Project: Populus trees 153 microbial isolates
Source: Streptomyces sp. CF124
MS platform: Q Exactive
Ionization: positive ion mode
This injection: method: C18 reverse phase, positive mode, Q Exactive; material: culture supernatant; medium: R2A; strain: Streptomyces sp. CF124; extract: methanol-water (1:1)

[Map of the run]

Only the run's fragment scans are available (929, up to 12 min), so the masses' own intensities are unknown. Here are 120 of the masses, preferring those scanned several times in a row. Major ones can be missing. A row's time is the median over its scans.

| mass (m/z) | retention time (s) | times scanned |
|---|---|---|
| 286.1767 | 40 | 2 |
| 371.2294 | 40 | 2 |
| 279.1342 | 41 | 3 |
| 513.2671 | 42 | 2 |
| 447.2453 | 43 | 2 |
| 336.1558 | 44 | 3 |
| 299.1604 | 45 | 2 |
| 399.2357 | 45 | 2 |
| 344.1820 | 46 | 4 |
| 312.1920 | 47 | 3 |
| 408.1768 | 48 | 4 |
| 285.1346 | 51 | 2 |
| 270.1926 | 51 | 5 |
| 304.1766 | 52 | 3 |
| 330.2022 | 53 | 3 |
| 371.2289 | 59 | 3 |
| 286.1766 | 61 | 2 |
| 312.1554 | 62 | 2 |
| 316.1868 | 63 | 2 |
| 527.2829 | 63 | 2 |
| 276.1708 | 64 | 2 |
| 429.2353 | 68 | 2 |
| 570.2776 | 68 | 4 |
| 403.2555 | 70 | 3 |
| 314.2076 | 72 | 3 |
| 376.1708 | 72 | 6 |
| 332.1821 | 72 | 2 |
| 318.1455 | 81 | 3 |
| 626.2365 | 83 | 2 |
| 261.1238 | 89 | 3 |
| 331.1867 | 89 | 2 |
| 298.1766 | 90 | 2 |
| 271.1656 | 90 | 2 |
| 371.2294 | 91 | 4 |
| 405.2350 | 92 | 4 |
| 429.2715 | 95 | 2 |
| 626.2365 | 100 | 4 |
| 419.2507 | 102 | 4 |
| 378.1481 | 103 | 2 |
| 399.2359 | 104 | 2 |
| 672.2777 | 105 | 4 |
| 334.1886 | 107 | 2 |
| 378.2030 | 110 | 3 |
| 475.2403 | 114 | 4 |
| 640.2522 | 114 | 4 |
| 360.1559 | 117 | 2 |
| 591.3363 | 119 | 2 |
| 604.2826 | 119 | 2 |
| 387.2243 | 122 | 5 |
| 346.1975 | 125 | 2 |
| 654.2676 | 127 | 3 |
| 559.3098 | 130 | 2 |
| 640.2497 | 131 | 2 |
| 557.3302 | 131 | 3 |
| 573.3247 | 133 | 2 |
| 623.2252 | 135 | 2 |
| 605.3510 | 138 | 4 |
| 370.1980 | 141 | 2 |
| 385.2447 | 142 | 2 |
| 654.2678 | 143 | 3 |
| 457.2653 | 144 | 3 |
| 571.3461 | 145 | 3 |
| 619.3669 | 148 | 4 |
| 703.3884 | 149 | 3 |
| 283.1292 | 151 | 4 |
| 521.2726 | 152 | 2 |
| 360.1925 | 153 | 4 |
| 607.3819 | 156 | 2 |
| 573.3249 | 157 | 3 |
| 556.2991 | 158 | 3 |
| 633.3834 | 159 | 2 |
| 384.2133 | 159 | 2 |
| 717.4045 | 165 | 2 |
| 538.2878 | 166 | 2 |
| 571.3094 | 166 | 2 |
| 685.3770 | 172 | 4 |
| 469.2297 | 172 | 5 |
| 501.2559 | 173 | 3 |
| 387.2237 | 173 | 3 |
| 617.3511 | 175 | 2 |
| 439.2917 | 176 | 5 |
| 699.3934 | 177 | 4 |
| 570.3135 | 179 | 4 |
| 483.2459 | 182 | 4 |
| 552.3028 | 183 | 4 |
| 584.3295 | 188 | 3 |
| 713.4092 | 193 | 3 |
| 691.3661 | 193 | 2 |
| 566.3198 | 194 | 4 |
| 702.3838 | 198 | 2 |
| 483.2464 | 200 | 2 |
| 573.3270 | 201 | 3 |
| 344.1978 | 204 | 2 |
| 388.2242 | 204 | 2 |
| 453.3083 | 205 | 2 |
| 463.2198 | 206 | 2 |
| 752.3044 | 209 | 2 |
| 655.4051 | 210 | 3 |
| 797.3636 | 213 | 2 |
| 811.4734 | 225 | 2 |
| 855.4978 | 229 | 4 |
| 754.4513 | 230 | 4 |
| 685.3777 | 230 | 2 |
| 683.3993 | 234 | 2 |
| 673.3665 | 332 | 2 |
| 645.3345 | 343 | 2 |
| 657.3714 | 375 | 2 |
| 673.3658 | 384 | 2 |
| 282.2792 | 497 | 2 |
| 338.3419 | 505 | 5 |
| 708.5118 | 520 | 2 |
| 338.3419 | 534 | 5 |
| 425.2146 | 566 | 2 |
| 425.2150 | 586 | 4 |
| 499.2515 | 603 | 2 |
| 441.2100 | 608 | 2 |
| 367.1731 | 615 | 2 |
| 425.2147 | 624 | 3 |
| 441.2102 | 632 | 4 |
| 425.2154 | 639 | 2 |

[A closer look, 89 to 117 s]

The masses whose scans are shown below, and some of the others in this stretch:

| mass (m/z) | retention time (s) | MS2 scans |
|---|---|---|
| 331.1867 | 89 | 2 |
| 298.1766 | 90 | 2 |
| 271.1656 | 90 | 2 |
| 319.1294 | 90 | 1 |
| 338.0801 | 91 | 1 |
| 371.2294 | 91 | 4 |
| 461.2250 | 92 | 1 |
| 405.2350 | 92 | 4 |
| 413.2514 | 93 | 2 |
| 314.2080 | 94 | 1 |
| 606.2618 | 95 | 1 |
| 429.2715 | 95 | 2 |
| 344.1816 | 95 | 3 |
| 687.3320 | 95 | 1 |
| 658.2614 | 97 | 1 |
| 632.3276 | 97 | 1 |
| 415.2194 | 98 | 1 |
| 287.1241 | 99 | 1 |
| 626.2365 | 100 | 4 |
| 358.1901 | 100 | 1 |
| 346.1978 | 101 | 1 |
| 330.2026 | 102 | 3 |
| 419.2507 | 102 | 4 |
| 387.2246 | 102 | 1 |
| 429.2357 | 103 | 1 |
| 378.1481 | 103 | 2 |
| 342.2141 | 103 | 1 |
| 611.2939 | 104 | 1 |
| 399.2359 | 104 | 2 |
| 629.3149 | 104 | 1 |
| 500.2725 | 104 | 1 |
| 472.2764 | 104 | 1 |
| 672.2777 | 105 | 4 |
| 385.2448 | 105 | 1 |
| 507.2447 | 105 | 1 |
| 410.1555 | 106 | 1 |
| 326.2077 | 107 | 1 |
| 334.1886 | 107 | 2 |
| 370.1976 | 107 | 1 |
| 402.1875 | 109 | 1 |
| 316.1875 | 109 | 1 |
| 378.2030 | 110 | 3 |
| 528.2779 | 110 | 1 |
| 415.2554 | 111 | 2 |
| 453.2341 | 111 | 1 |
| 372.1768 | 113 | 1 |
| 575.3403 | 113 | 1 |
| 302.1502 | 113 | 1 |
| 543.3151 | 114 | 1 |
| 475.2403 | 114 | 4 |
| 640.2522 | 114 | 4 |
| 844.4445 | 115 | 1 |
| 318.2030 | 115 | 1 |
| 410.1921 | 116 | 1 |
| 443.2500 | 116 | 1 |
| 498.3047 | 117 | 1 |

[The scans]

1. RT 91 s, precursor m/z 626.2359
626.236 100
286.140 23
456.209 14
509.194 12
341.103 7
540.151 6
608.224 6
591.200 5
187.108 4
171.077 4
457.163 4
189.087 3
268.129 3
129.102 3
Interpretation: Mass differences fit H2O to 608.224, H2O + NH3 to 591.200. By mass alone: 171.077 C7H11N2O3+, 129.102 C6H13N2O+.

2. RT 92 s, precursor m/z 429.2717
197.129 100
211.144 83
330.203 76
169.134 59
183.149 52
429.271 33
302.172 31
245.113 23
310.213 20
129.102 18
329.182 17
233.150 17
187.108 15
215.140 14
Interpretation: The ion is C20H37N4O6+.
Peak assignments:
- 129.102 C6H13N2O+
- 169.134 C9H17N2O+
- 183.149 C10H19N2O+
- 187.108 C8H15N2O3+
- 197.129 C10H17N2O2+
- 211.144 C11H19N2O2+
- 215.140 C10H19N2O3+
- 233.150 C10H21N2O4+
- 245.113 C10H17N2O5+
- 302.172 C13H24N3O5+
- 310.213 C16H28N3O3+
- 329.182 C14H25N4O5+
- 330.203 C15H28N3O5+ (loss of C5H9NO)
- 429.271 precursor

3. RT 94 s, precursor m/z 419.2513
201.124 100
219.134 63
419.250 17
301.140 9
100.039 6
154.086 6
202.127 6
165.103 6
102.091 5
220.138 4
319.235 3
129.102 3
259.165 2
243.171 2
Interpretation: Ion C18H35N4O7+, likely [M+H]+ of C18H34N4O7; structure open. Class: Fatty Acyls.
Peak assignments:
- 100.039 C4H6NO2+
- 102.091 C5H12NO+
- 154.086 C8H12NO2+
- 165.103 C9H13N2O+
- 219.134 C9H19N2O4+
- 301.140 C13H21N2O6+
- 419.250 precursor
Chance of each structure for C18H34N4O7 [M+H]+:
- bisucaberin B, NCCCCCN(O)C(=O)CCC(=O)NCCCCCN(O)C(=O)CCC(=O)O, p=0.50
- something else, p=0.50

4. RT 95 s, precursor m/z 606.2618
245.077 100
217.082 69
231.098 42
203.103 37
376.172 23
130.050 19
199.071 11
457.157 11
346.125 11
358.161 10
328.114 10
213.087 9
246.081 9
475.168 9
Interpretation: Ion C24H40N5O13+, likely [M+H]+ of C24H39N5O13; structure open.
Peak assignments:
- 130.050 C5H8NO3+
- 199.071 C8H11N2O4+
- 203.103 C8H15N2O4+
- 213.087 C9H13N2O4+
- 217.082 C8H13N2O5+
- 231.098 C9H15N2O5+
- 245.077 C9H13N2O6+
- 328.114 C13H18N3O7+
- 346.125 C13H20N3O8+
- 358.161 C15H24N3O7+
- 376.172 C15H26N3O8+
- 457.157 C18H25N4O10+
- 475.168 C18H27N4O11+

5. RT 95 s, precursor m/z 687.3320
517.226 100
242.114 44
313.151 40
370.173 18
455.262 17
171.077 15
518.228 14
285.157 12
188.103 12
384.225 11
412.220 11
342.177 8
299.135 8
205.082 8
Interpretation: Ion C28H47N8O12+, likely [M+H]+ of C28H46N8O12; structure open.
Peak assignments:
- 171.077 C7H11N2O3+
- 188.103 C7H14N3O3+
- 205.082 C7H13N2O5+
- 242.114 C10H16N3O4+
- 299.135 C12H19N4O5+
- 313.151 C13H21N4O5+
- 342.177 C14H24N5O5+
- 370.173 C15H24N5O6+
- 384.225 C17H30N5O5+
- 412.220 C18H30N5O6+
- 455.262 C20H35N6O6+
- 517.226 C20H33N6O10+

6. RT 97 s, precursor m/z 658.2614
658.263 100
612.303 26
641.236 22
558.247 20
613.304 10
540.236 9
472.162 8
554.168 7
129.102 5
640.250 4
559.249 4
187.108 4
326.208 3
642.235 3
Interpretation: Mass differences fit H2O to 640.250. By mass alone: 129.102 C6H13N2O+.

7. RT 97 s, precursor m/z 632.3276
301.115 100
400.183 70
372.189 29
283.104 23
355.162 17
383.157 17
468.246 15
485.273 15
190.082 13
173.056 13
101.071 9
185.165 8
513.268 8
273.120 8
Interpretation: Ion C26H46N7O11+, likely [M+H]+ of C26H45N7O11; structure open.
Peak assignments:
- 101.071 C4H9N2O+
- 173.056 C6H9N2O4+
- 185.165 C10H21N2O+
- 190.082 C6H12N3O4+
- 273.120 C10H17N4O5+
- 283.104 C11H15N4O5+
- 301.115 C11H17N4O6+
- 355.162 C15H23N4O6+
- 372.189 C15H26N5O6+
- 383.157 C16H23N4O7+
- 400.183 C16H26N5O7+
- 468.246 C21H34N5O7+
- 485.273 C21H37N6O7+
- 513.268 C22H37N6O8+

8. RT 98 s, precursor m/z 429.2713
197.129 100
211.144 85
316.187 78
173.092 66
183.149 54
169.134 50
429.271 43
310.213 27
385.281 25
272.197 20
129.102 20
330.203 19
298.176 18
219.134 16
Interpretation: The ion is C20H37N4O6+.
Peak assignments:
- 129.102 C6H13N2O+
- 169.134 C9H17N2O+
- 173.092 C7H13N2O3+
- 183.149 C10H19N2O+
- 197.129 C10H17N2O2+
- 211.144 C11H19N2O2+
- 219.134 C9H19N2O4+
- 272.197 C13H26N3O3+
- 298.176 C14H24N3O4+
- 310.213 C16H28N3O3+
- 316.187 C14H26N3O5+
- 330.203 C15H28N3O5+ (loss of C5H9NO)
- 385.281 C19H37N4O4+ (loss of CO2)
- 429.271 precursor

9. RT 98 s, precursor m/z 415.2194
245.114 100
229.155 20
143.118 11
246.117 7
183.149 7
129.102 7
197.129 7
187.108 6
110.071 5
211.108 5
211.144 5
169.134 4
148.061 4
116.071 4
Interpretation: Ion C18H31N4O7+, likely [M+H]+ of C18H30N4O7; structure open.
Peak assignments:
- 110.071 C5H8N3+
- 129.102 C6H13N2O+
- 143.118 C7H15N2O+
- 148.061 C5H10NO4+
- 169.134 C9H17N2O+
- 183.149 C10H19N2O+
- 187.108 C8H15N2O3+
- 197.129 C10H17N2O2+
- 211.108 C10H15N2O3+
- 211.144 C11H19N2O2+
- 229.155 C11H21N2O3+
- 245.114 C10H17N2O5+

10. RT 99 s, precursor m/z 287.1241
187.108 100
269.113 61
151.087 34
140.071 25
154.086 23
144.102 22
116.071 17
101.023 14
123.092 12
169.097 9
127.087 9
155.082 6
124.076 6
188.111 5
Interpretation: The ion is C12H19N2O6+.
Peak assignments:
- 101.023 C4H5O3+
- 116.071 C5H10NO2+
- 123.092 C7H11N2+
- 124.076 C7H10NO+
- 127.087 C6H11N2O+
- 140.071 C7H10NO2+
- 144.102 C7H14NO2+
- 151.087 C8H11N2O+
- 154.086 C8H12NO2+
- 155.082 C7H11N2O2+
- 169.097 C8H13N2O2+
- 187.108 C8H15N2O3+
- 269.113 C12H17N2O5+ (loss of H2O)

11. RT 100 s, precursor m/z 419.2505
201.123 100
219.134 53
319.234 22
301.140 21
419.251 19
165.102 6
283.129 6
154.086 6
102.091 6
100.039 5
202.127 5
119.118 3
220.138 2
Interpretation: Tentatively bisucaberin B, NCCCCCN(O)C(=O)CCC(=O)NCCCCCN(O)C(=O)CCC(=O)O (C18H34N4O7, [M+H]+). Class: Fatty Acyls.
Peak assignments:
- 100.039 C4H6NO2+
- 102.091 C5H12NO+
- 154.086 C8H12NO2+
- 165.102 C9H13N2O+
- 219.134 C9H19N2O4+
- 301.140 C13H21N2O6+
- 319.234 C14H31N4O4+
- 419.251 precursor
Chance of each structure for C18H34N4O7 [M+H]+:
- bisucaberin B, NCCCCCN(O)C(=O)CCC(=O)NCCCCCN(O)C(=O)CCC(=O)O, p=0.58
- something else, p=0.42

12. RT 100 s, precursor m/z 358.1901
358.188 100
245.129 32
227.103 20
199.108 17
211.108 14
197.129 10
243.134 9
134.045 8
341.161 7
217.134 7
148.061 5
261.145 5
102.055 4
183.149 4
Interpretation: Best ion formula, uncertain: C18H24N5O3+.
Peak assignments:
- 102.055 C4H8NO2+
- 183.149 C10H19N2O+
- 197.129 C10H17N2O2+
- 199.108 C9H15N2O3+
- 211.108 C10H15N2O3+
- 217.134 C13H17N2O+
- 245.129 C14H17N2O2+
- 341.161 C18H21N4O3+ (loss of NH3)
- 358.188 precursor

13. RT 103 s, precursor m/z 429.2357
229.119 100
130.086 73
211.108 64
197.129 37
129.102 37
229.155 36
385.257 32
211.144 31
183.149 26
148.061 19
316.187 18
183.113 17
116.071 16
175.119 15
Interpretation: Tentative formulas, best first: C19H33N4O7+ 0.14. By mass alone: 148.061 C5H10NO4+, 130.086 C6H12NO2+, 129.102 C6H13N2O+, 116.071 C5H10NO2+.

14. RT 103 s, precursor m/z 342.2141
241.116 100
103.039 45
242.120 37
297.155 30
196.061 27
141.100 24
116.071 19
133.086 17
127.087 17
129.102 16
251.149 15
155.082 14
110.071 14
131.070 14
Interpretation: Ion C15H28N5O4+, likely [M+H]+ of C15H27N5O4; structure open. A better scan would help confirm this.
Peak assignments:
- 103.039 C4H7O3+
- 110.071 C5H8N3+
- 116.071 C5H10NO2+
- 127.087 C6H11N2O+
- 129.102 C6H13N2O+
- 131.070 C6H11O3+
- 155.082 C7H11N2O2+
- 196.061 C9H10NO4+
- 297.155 C13H21N4O4+ (loss of C2H7N)

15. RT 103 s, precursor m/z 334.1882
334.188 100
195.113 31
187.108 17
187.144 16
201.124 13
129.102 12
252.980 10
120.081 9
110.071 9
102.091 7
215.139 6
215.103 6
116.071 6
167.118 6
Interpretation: By mass alone: 167.118 C9H15N2O+, 129.102 C6H13N2O+, 120.081 C8H10N+, 116.071 C5H10NO2+, 110.071 C5H8N3+, 102.091 C5H12NO+. Commonly read as 120.081 (phenylalanine immonium), 110.071 (histidine immonium), though other structures fit.

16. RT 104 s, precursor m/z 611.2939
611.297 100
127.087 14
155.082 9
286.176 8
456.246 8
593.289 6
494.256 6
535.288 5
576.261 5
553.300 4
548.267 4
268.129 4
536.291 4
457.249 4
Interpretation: Tentative formulas, best first: C29H47N4O6S2+ 0.18. By mass alone: 155.082 C7H11N2O2+, 127.087 C6H11N2O+.

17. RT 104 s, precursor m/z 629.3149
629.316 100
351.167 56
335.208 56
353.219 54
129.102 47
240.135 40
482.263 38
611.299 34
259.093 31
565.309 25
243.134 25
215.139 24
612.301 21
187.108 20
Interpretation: Ion C27H45N6O11+, likely [M+H]+ of C27H44N6O11; structure open.
Peak assignments:
- 129.102 C6H13N2O+
- 187.108 C8H15N2O3+
- 215.139 C10H19N2O3+
- 240.135 C11H18N3O3+
- 243.134 C11H19N2O4+
- 259.093 C10H15N2O6+
- 335.208 C17H27N4O3+
- 351.167 C16H23N4O5+
- 353.219 C17H29N4O4+
- 629.316 precursor

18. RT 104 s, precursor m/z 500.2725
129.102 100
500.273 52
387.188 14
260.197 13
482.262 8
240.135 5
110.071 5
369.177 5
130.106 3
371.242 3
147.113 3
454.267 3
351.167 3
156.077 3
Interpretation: Best ion formula, uncertain: C22H38N5O8+.
Peak assignments:
- 110.071 C5H8N3+
- 129.102 C6H13N2O+
- 240.135 C11H18N3O3+
- 260.197 C12H26N3O3+
- 369.177 C16H25N4O6+
- 387.188 C16H27N4O7+
- 482.262 C22H36N5O7+ (loss of H2O)
- 500.273 precursor

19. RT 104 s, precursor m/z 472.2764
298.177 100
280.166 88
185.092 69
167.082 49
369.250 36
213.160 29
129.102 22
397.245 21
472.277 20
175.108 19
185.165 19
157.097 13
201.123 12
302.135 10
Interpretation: Ion C21H38N5O7+, likely [M+H]+ of C21H37N5O7; structure open.
Peak assignments:
- 129.102 C6H13N2O+
- 157.097 C7H13N2O2+
- 167.082 C8H11N2O2+
- 175.108 C7H15N2O3+
- 185.092 C8H13N2O3+
- 185.165 C10H21N2O+
- 213.160 C11H21N2O2+
- 280.166 C14H22N3O3+
- 298.177 C14H24N3O4+
- 302.135 C12H20N3O6+
- 369.250 C18H33N4O4+
- 397.245 C19H33N4O5+ (loss of C2H5NO2)
- 472.277 precursor

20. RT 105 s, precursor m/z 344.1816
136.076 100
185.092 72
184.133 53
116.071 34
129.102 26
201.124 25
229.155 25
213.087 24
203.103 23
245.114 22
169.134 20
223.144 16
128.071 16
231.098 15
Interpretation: The ion is C15H26N3O6+.
Peak assignments:
- 116.071 C5H10NO2+
- 128.071 C6H10NO2+
- 129.102 C6H13N2O+
- 136.076 C8H10NO+
- 169.134 C9H17N2O+
- 184.133 C10H18NO2+
- 185.092 C8H13N2O3+
- 203.103 C8H15N2O4+
- 213.087 C9H13N2O4+
- 223.144 C12H19N2O2+
- 229.155 C11H21N2O3+
- 231.098 C9H15N2O5+
- 245.114 C10H17N2O5+ (loss of C5H9NO)

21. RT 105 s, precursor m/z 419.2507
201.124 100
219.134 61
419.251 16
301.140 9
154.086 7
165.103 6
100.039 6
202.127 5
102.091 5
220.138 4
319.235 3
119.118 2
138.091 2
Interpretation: Ion C18H35N4O7+, likely [M+H]+ of C18H34N4O7; structure open.
Peak assignments:
- 100.039 C4H6NO2+
- 102.091 C5H12NO+
- 154.086 C8H12NO2+
- 165.103 C9H13N2O+
- 219.134 C9H19N2O4+
- 301.140 C13H21N2O6+
- 419.251 precursor
Chance of each structure for C18H34N4O7 [M+H]+:
- bisucaberin B, NCCCCCN(O)C(=O)CCC(=O)NCCCCCN(O)C(=O)CCC(=O)O, p=0.50
- something else, p=0.50

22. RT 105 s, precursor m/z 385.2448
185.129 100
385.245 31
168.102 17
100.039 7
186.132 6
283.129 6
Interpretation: Ion C18H33N4O5+, likely [M+H]+ of C18H32N4O5; structure open.
Peak assignments:
- 100.039 C4H6NO2+
- 168.102 C9H14NO2+
- 185.129 C9H17N2O2+
- 283.129 C13H19N2O5+
- 385.245 precursor

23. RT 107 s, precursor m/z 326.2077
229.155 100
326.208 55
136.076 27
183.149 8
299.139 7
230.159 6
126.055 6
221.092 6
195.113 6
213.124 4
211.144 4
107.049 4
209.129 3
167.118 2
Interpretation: Ion C16H28N3O4+, likely [M+H]+ of C16H27N3O4; structure open.
Peak assignments:
- 126.055 C6H8NO2+
- 136.076 C8H10NO+
- 183.149 C10H19N2O+
- 195.113 C10H15N2O2+
- 213.124 C10H17N2O3+
- 229.155 C11H21N2O3+ (loss of C5H7NO)
- 326.208 precursor

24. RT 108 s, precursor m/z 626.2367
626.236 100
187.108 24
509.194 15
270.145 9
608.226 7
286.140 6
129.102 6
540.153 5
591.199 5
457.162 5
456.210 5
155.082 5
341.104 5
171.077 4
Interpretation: Level 4: C29H32FN7O8 | [M+H]+.
Peak assignments:
- 129.102 C6H13N2O+
- 155.082 C7H11N2O2+
- 187.108 C8H15N2O3+
- 270.145 C12H20N3O4+
- 540.153 C25H23FN5O8+ (loss of C4H10N2)
- 591.199 C29H28FN6O7+ (loss of H2O + NH3)
- 608.226 C29H31FN7O7+ (loss of H2O)
- 626.236 precursor

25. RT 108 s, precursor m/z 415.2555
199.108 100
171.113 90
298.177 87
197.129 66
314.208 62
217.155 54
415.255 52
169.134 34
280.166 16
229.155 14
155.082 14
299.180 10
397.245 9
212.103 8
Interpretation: Ion C19H35N4O6+, likely [M+H]+ of C19H34N4O6; structure open.
Peak assignments:
- 155.082 C7H11N2O2+
- 169.134 C9H17N2O+
- 171.113 C8H15N2O2+
- 197.129 C10H17N2O2+
- 199.108 C9H15N2O3+
- 212.103 C9H14N3O3+
- 217.155 C10H21N2O3+
- 229.155 C11H21N2O3+
- 280.166 C14H22N3O3+
- 298.177 C14H24N3O4+
- 314.208 C15H28N3O4+
- 397.245 C19H33N4O5+ (loss of H2O)
- 415.255 precursor
Chance of each structure for C19H34N4O6 [M+H]+:
- CC(C)C(NC(=O)C(NC(=O)C1CCCN1C(=O)C(N)C(C)O)C(C)C)C(=O)O (in silico), p=0.18
- something else, p=0.82

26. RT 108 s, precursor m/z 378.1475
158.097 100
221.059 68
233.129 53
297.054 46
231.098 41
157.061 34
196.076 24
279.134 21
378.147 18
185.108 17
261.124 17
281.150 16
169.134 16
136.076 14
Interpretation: Ion C18H24N3O4S+, likely [M+H]+ of C18H23N3O4S; structure open.
Peak assignments:
- 136.076 C8H10NO+
- 157.061 C6H9N2O3+
- 158.097 C11H12N+
- 169.134 C9H17N2O+
- 185.108 C12H13N2+
- 233.129 C13H17N2O2+
- 261.124 C14H17N2O3+
- 279.134 C14H19N2O4+ (loss of C4H5NS)
- 281.150 C14H21N2O4+ (loss of C4H3NS)
- 378.147 precursor
Chance of each structure for C18H23N3O4S [M+H]+:
- CC1NC(C(=O)NC(CC[S+](C)[O-])C(=O)O)Cc2c1[nH]c1ccccc21 (in silico), p=0.10
- something else, p=0.90

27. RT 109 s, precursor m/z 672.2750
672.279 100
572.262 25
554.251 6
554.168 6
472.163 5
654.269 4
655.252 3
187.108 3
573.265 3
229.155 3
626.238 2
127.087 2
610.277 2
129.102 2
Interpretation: By mass alone: 129.102 C6H13N2O+, 127.087 C6H11N2O+.

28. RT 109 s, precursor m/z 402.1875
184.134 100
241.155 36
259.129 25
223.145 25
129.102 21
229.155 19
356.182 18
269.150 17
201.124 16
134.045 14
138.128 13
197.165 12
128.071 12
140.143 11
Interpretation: Ion C17H28N3O8+, likely [M+H]+ of C17H27N3O8; structure open.
Peak assignments:
- 128.071 C6H10NO2+
- 129.102 C6H13N2O+
- 134.045 C4H8NO4+
- 138.128 C9H16N+
- 140.143 C9H18N+
- 184.134 C10H18NO2+
- 197.165 C11H21N2O+
- 223.145 C12H19N2O2+
- 229.155 C11H21N2O3+
- 241.155 C12H21N2O3+
- 259.129 C11H19N2O5+
- 269.150 C13H21N2O4+
- 356.182 C16H26N3O6+ (loss of CH2O2)

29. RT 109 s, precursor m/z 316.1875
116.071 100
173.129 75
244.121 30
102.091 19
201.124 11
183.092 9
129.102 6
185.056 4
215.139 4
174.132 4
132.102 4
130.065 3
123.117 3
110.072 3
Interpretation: [M+H]+ of C14H25N3O5; a weak lead is Leu-Ser-Pro, CC(C)CC(N)C(=O)NC(CO)C(=O)N1CCCC1C(=O)O or something close to it.
Peak assignments:
- 102.091 C5H12NO+
- 116.071 C5H10NO2+
- 129.102 C6H13N2O+
- 173.129 C8H17N2O2+
- 183.092 C12H11N2+
- 185.056 C7H9N2O4+
- 215.139 C10H19N2O3+
- 244.121 C14H16N2O2+•

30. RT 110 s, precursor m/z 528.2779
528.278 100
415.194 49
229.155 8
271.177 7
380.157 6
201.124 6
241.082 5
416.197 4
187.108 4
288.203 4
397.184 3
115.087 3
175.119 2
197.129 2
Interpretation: Ion C22H38N7O8+, likely [M+H]+ of C22H37N7O8; structure open.
Peak assignments:
- 115.087 C5H11N2O+
- 175.119 C6H15N4O2+
- 187.108 C8H15N2O3+
- 197.129 C10H17N2O2+
- 229.155 C11H21N2O3+
- 241.082 C10H13N2O5+
- 271.177 C12H23N4O3+
- 288.203 C12H26N5O3+
- 380.157 C16H22N5O6+
- 397.184 C16H25N6O6+
- 415.194 C16H27N6O7+
- 528.278 precursor

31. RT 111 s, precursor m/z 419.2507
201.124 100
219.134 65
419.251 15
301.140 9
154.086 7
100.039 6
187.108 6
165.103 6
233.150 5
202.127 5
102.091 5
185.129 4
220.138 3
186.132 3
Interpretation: Ion C18H35N4O7+, likely [M+H]+ of C18H34N4O7; structure open. Class: Fatty Acyls.
Peak assignments:
- 100.039 C4H6NO2+
- 102.091 C5H12NO+
- 154.086 C8H12NO2+
- 165.103 C9H13N2O+
- 185.129 C9H17N2O2+
- 187.108 C8H15N2O3+
- 219.134 C9H19N2O4+
- 233.150 C10H21N2O4+
- 301.140 C13H21N2O6+
- 419.251 precursor
Chance of each structure for C18H34N4O7 [M+H]+:
- bisucaberin B, NCCCCCN(O)C(=O)CCC(=O)NCCCCCN(O)C(=O)CCC(=O)O, p=0.50
- something else, p=0.50

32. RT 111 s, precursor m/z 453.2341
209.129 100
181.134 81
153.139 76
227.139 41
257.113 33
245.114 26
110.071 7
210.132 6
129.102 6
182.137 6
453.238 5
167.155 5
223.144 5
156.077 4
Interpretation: Ion C21H33N4O7+, likely [M+H]+ of C21H32N4O7; structure open.
Peak assignments:
- 110.071 C5H8N3+
- 129.102 C6H13N2O+
- 153.139 C9H17N2+
- 156.077 C6H10N3O2+
- 167.155 C10H19N2+
- 181.134 C10H17N2O+
- 209.129 C11H17N2O2+
- 223.144 C12H19N2O2+
- 227.139 C11H19N2O3+
- 245.114 C10H17N2O5+
- 257.113 C11H17N2O5+
- 453.238 precursor

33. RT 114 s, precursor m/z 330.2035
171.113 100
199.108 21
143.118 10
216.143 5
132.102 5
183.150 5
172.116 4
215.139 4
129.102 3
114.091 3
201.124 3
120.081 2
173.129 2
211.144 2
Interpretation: Ion C15H28N3O5+, likely [M+H]+ of C15H27N3O5; structure open.
Peak assignments:
- 132.102 C6H14NO2+
- 143.118 C7H15N2O+
- 171.113 C8H15N2O2+
- 183.150 C10H19N2O+
- 199.108 C9H15N2O3+
- 215.139 C10H19N2O3+

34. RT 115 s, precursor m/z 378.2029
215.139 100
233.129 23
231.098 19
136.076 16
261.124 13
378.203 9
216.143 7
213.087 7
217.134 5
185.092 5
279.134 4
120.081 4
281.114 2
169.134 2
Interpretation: Likely Tyr-Pro-Val, CC(C)C(NC(=O)C1CCCN1C(=O)C(N)Cc1ccc(O)cc1)C(=O)O or a close isomer (C19H27N3O5, [M+H]+).
Peak assignments:
- 136.076 C8H10NO+
- 185.092 C8H13N2O3+
- 213.087 C9H13N2O4+
- 215.139 C10H19N2O3+
- 217.134 C13H17N2O+
- 231.098 C9H15N2O5+
- 233.129 C13H17N2O2+
- 261.124 C14H17N2O3+
- 279.134 C14H19N2O4+ (loss of C5H9NO)
- 378.203 precursor

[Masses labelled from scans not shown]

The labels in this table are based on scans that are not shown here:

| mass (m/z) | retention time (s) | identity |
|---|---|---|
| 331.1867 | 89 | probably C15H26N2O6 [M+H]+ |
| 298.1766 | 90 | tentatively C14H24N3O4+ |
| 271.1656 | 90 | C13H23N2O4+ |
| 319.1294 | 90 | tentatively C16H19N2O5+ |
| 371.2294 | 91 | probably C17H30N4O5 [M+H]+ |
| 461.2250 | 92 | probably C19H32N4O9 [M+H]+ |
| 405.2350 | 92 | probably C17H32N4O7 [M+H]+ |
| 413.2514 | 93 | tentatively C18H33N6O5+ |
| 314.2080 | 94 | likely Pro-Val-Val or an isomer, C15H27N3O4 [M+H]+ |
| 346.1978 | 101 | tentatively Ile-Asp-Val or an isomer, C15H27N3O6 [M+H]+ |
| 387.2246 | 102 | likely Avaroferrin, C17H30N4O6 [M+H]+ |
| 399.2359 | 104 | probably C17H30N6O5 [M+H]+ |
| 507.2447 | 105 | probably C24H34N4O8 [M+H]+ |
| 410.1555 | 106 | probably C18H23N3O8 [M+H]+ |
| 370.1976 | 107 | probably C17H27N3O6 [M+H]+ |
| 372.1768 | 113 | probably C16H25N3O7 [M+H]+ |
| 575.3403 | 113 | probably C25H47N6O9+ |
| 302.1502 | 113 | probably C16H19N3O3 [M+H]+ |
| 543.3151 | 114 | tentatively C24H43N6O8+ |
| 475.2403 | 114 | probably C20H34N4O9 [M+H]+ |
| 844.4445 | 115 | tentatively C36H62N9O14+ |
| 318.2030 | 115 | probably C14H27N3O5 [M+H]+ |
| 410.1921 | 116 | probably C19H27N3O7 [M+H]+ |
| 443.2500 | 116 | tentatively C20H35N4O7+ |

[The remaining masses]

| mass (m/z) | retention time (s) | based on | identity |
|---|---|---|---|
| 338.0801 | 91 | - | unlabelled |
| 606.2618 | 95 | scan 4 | probably C24H39N5O13 [M+H]+ |
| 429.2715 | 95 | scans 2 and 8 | C20H37N4O6+ |
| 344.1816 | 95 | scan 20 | C15H26N3O6+ |
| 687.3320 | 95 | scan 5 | probably C28H46N8O12 [M+H]+ |
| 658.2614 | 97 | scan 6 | unlabelled |
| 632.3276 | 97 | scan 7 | probably C26H45N7O11 [M+H]+ |
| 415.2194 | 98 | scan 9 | probably C18H30N4O7 [M+H]+ |
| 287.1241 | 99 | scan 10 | C12H19N2O6+ |
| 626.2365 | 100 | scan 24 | probably C29H32FN7O8 [M+H]+ |
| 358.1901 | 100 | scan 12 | tentatively C18H24N5O3+ |
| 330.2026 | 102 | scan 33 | probably C15H27N3O5 [M+H]+ |
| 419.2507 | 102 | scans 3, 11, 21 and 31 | tentatively bisucaberin B, C18H34N4O7 [M+H]+ |
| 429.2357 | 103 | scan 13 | unlabelled |
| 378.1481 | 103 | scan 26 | probably C18H23N3O4S [M+H]+ |
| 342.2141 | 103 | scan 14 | probably C15H27N5O4 [M+H]+ |
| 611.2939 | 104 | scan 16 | unlabelled |
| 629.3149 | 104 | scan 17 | probably C27H44N6O11 [M+H]+ |
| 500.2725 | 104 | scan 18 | tentatively C22H38N5O8+ |
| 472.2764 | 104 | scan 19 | probably C21H37N5O7 [M+H]+ |
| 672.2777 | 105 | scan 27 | unlabelled |
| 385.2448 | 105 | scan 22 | probably C18H32N4O5 [M+H]+ |
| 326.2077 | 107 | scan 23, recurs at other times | probably C16H27N3O4 [M+H]+ (perhaps background, or a peak's tail) |
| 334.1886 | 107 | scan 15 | unlabelled |
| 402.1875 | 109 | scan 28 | probably C17H27N3O8 [M+H]+ |
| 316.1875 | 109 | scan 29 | tentatively Leu-Ser-Pro or an isomer, C14H25N3O5 [M+H]+ |
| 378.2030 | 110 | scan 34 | likely Tyr-Pro-Val or an isomer, C19H27N3O5 [M+H]+ |
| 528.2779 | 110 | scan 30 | probably C22H37N7O8 [M+H]+ |
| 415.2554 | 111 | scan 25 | probably C19H34N4O6 [M+H]+ |
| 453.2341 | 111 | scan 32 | probably C21H32N4O7 [M+H]+ |
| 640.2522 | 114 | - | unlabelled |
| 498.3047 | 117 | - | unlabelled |